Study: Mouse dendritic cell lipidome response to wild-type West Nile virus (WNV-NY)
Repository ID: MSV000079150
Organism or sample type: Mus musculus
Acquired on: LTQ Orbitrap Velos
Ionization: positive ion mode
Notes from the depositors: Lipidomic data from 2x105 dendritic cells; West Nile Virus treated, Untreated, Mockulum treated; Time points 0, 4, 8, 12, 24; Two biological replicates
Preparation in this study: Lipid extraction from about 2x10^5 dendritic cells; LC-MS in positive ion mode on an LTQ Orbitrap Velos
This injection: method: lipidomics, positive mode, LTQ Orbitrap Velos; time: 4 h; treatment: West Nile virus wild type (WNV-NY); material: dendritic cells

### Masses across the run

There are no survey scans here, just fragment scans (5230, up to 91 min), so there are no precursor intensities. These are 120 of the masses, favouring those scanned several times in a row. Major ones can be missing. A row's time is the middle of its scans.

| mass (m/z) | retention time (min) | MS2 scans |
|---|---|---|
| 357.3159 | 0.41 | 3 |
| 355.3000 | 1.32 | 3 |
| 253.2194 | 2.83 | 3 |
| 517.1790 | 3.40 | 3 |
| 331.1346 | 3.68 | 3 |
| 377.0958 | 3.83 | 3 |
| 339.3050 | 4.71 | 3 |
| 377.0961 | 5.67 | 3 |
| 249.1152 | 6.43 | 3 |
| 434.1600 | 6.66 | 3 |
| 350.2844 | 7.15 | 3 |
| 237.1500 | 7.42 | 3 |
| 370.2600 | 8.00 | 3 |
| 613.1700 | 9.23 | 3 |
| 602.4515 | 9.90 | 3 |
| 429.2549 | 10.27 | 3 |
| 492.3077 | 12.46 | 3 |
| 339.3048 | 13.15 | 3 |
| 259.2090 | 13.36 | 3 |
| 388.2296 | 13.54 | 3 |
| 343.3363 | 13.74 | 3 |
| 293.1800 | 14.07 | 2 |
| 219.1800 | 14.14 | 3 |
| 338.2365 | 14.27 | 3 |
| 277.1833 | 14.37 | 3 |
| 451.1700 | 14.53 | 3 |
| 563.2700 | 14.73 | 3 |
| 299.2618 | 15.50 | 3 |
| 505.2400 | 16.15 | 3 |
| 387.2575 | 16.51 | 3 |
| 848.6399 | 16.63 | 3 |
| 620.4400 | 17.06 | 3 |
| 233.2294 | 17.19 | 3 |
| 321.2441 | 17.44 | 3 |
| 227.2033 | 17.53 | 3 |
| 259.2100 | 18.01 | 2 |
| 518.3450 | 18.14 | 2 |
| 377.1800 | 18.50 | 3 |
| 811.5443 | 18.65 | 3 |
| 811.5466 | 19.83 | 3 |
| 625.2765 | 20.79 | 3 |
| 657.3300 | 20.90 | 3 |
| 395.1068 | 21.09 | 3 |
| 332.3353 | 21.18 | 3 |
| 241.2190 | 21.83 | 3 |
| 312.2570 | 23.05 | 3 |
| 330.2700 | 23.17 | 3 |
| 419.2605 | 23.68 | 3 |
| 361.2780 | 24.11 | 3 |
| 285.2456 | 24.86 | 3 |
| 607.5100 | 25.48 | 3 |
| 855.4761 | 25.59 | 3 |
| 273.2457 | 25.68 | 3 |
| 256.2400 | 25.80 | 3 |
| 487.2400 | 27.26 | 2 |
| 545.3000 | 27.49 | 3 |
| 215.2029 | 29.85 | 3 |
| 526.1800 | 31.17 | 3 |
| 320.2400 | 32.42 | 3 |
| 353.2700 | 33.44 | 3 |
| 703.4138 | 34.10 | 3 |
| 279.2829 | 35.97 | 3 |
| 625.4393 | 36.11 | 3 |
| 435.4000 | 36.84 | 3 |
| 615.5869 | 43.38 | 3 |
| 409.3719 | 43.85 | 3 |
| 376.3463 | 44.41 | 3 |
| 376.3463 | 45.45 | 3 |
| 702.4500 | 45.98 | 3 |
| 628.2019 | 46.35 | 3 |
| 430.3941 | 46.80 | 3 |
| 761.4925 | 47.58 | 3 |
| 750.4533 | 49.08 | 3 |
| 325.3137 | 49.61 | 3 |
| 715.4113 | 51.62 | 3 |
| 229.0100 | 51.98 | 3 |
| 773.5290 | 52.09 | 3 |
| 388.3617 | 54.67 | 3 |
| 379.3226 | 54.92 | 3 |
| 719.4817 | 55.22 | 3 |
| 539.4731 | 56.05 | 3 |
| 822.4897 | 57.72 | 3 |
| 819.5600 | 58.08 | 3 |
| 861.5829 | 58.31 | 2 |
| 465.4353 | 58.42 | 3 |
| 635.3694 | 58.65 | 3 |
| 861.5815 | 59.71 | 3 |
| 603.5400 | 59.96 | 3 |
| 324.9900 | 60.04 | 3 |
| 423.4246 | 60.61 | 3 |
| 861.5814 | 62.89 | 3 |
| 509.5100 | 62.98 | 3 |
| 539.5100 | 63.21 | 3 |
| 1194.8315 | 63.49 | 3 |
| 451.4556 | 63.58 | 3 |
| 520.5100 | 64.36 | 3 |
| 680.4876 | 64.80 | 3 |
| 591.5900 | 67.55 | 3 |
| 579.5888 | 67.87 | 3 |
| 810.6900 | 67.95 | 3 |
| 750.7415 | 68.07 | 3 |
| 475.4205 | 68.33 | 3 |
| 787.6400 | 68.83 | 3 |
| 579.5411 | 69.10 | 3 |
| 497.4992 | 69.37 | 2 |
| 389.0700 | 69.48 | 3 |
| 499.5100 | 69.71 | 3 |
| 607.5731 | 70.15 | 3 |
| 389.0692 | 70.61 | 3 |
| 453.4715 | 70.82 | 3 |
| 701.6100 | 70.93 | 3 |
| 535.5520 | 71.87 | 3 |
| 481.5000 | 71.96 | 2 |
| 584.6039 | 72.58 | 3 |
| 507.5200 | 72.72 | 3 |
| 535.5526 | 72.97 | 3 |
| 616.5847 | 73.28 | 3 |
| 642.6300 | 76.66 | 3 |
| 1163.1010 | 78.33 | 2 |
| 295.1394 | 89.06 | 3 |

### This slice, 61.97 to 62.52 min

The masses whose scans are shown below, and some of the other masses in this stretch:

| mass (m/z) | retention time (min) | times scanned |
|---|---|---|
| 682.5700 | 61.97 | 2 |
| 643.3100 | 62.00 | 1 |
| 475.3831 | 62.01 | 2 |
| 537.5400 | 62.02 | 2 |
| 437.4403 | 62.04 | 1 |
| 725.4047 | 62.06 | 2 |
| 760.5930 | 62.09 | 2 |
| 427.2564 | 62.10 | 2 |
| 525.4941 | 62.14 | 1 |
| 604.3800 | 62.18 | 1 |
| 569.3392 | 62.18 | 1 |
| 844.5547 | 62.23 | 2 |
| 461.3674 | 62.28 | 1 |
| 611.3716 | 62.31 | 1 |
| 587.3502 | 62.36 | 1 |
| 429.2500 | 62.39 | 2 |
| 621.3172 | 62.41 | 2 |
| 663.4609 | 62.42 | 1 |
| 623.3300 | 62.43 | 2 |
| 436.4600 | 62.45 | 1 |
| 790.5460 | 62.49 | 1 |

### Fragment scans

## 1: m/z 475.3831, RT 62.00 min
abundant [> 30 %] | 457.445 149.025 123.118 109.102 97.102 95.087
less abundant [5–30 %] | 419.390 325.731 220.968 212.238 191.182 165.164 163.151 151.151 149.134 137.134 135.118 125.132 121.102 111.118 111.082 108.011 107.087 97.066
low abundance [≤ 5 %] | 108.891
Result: Likely formula C30H50O4 ([M+H]+, ion C30H51O4+).

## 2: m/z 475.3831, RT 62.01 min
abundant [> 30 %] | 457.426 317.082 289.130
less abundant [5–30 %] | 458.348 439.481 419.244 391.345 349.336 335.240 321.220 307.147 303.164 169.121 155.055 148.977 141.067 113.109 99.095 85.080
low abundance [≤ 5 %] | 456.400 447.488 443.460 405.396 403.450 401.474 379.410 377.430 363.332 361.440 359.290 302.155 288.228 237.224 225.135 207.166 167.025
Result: Tentative composition C30H51O4+. A better scan would help confirm this. Some main peaks are unassigned, so the spectrum may be mixed.

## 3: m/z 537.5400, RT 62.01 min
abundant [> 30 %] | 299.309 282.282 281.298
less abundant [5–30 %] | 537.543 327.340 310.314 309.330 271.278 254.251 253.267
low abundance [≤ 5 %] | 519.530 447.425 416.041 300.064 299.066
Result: Likely formula C34H68N2O2 ([M+H]+, ion C34H69N2O2+). Class: Fatty Acyls.

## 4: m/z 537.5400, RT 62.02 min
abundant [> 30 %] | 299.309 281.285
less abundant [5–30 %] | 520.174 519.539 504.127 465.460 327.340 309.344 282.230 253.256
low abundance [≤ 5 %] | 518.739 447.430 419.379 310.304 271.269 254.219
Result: [M+H]+ of C34H68N2O2; a weak lead is N-[2-(hexadecanoylamino)ethyl]hexadecanamide, CCCCCCCCCCCCCCCC(=O)NCCNC(=O)CCCCCCCCCCCCCCC or something close to it. Class: Fatty Acyls. A better scan would help confirm this.

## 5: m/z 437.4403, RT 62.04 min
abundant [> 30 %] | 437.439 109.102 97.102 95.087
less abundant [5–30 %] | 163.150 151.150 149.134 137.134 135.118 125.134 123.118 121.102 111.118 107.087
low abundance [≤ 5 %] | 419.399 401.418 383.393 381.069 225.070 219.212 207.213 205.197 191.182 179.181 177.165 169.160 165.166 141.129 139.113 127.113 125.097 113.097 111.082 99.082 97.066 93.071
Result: Likely formula C29H56O2 ([M+H]+, ion C29H57O2+).

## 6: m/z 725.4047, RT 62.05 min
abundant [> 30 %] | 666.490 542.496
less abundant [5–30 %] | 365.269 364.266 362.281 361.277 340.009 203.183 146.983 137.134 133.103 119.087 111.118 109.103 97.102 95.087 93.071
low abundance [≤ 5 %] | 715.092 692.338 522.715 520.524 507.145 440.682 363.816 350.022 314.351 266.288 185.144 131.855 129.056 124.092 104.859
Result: Low-mass fragments fit 111.118 C8H15+, 109.103 C8H13+, 97.102 C7H13+.

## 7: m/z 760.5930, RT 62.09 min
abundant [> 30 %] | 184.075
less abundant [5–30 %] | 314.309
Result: Likely formula C42H82NO8P ([M+H]+, ion C42H83NO8P+). Class: Glycerophospholipids.

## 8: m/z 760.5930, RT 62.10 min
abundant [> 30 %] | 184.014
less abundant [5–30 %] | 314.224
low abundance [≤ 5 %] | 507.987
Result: Tentative composition C42H83NO8P+.

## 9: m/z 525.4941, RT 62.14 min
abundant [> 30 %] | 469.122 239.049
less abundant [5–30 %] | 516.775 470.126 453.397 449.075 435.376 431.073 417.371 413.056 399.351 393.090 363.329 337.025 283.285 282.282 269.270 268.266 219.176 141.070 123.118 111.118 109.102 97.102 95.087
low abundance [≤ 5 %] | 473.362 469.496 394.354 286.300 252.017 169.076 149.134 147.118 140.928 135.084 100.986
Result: Low-mass fragments fit 111.118 C8H15+, 97.102 C7H13+.

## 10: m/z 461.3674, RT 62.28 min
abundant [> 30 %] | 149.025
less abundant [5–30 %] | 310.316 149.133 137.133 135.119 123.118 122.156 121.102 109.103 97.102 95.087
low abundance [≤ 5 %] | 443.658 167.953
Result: Likely formula C29H48O4 ([M+H]+, ion C29H49O4+). Class: Benzene and substituted derivatives.
Structure candidates for C29H48O4 [M+H]+, most likely first:
- 1-O-decyl 2-O-undecyl benzene-1,2-dicarboxylate, CCCCCCCCCCCOC(=O)c1ccccc1C(=O)OCCCCCCCCCC, p=19%
- 2-henicosoxycarbonylbenzoic acid, CCCCCCCCCCCCCCCCCCCCCOC(=O)c1ccccc1C(=O)O, p=7%
- 1-O-decyl 2-O-(9-methyldecyl) benzene-1,2-dicarboxylate, CCCCCCCCCCOC(=O)c1ccccc1C(=O)OCCCCCCCCC(C)C, p=3%
- not listed, p=71%

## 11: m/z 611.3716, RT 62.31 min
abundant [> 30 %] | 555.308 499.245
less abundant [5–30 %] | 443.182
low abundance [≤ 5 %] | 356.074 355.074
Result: Precursor loses C4H8 to 555.308. Tentative composition C40H52O3P+. Class: Benzene and substituted derivatives.
Structure candidates for C40H51O3P [M+H]+, most likely first:
- CC(C)(C)c1ccc(OP(Oc2ccc(-c3ccccc3)cc2)Oc2ccc(C(C)(C)C)cc2C(C)(C)C)c(C(C)(C)C)c1 (in silico), p=10%
- not listed, p=90%

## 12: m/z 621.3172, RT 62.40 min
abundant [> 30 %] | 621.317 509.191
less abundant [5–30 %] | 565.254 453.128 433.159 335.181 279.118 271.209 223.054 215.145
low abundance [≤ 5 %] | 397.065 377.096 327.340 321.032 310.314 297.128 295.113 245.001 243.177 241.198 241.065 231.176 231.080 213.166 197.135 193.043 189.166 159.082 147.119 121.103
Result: Likely formula C33H50O7P2 ([M+H]+, ion C33H51O7P2+). Class: Benzene and substituted derivatives.

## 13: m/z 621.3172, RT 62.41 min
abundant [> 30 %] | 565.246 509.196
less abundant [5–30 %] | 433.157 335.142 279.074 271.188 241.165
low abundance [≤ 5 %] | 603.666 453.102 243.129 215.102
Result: Composition C33H51O7P2+; not identified further. A better scan would help confirm this.

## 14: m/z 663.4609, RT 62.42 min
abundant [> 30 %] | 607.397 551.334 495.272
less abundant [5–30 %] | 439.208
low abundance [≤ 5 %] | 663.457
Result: Precursor loses C4H8 to 607.397. [M+H]+ of C42H63O4P, probably Tris(2,4-di-tert-butylphenyl)phosphate, CC(C)(C)c1ccc(OP(=O)(Oc2ccc(C(C)(C)C)cc2C(C)(C)C)Oc2ccc(C(C)(C)C)cc2C(C)(C)C)c(C(C)(C)C)c1. Class: Organic phosphoric acids and derivatives.
Structure candidates for C42H63O4P [M+H]+, most likely first:
- Tris(2,4-di-tert-butylphenyl)phosphate, CC(C)(C)c1ccc(OP(=O)(Oc2ccc(C(C)(C)C)cc2C(C)(C)C)Oc2ccc(C(C)(C)C)cc2C(C)(C)C)c(C(C)(C)C)c1, p=80%
- tris(3,5-ditert-butylphenyl) phosphate, CC(C)(C)c1cc(OP(=O)(Oc2cc(C(C)(C)C)cc(C(C)(C)C)c2)Oc2cc(C(C)(C)C)cc(C(C)(C)C)c2)cc(C(C)(C)C)c1, p=4%
- not listed, p=16%

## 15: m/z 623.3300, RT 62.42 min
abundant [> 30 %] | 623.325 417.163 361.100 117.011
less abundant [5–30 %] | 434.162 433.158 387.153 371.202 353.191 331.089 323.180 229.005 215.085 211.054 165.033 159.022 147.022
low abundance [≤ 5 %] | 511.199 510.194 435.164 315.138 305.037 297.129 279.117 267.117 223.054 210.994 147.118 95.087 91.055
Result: Ranked ion formulas (unconfirmed): C33H53O7P2+ 0.18.

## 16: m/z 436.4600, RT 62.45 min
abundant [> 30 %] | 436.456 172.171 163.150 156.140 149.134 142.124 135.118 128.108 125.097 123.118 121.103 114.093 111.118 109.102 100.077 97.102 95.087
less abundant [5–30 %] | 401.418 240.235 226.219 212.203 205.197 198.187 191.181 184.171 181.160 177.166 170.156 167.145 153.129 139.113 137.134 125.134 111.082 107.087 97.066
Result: Low-mass fragments fit 125.134 C9H17+, 111.118 C8H15+, 97.102 C7H13+.

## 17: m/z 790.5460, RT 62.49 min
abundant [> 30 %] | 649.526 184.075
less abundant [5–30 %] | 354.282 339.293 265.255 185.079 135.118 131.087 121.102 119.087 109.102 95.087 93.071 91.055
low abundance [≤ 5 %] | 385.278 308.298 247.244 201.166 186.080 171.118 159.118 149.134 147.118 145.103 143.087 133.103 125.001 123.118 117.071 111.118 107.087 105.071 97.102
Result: Composition C45H77NO8P+; not identified further. Class: Glycerophospholipids.

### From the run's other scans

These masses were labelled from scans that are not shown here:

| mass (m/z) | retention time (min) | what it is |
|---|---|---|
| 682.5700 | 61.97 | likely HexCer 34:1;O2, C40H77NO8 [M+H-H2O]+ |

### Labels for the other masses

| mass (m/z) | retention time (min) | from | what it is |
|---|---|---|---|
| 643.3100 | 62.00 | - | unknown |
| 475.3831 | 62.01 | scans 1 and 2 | probably C30H50O4 [M+H]+ |
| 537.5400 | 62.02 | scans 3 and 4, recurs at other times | tentatively N-[2-(hexadecanoylamino)ethyl]hexadecanamide or an isomer, C34H68N2O2 [M+H]+, usually a lab contaminant (perhaps background, or a peak's tail) |
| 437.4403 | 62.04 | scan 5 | probably C29H56O2 [M+H]+ |
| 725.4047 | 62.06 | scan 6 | unknown |
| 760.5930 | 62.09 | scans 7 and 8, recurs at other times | probably C42H82NO8P [M+H]+ (perhaps background, or a peak's tail) |
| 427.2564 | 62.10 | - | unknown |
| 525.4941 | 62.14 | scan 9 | unknown |
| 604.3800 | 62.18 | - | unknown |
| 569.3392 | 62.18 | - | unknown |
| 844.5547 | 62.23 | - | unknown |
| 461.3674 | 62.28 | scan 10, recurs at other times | probably C29H48O4 [M+H]+ (perhaps background, or a peak's tail) |
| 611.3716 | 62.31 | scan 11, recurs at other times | tentatively C40H52O3P+ (perhaps background, or a peak's tail) |
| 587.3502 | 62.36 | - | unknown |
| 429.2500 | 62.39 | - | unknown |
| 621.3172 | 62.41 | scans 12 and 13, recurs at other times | probably C33H50O7P2 [M+H]+ (perhaps background, or a peak's tail) |
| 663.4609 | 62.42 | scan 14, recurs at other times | likely Tris(2,4-di-tert-butylphenyl)phosphate, C42H63O4P [M+H]+, usually a lab contaminant (perhaps background, or a peak's tail) |
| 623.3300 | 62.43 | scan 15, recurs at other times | unknown (perhaps background, or a peak's tail) |
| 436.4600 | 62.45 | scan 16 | unknown |
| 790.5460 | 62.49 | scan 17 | C45H77NO8P+ |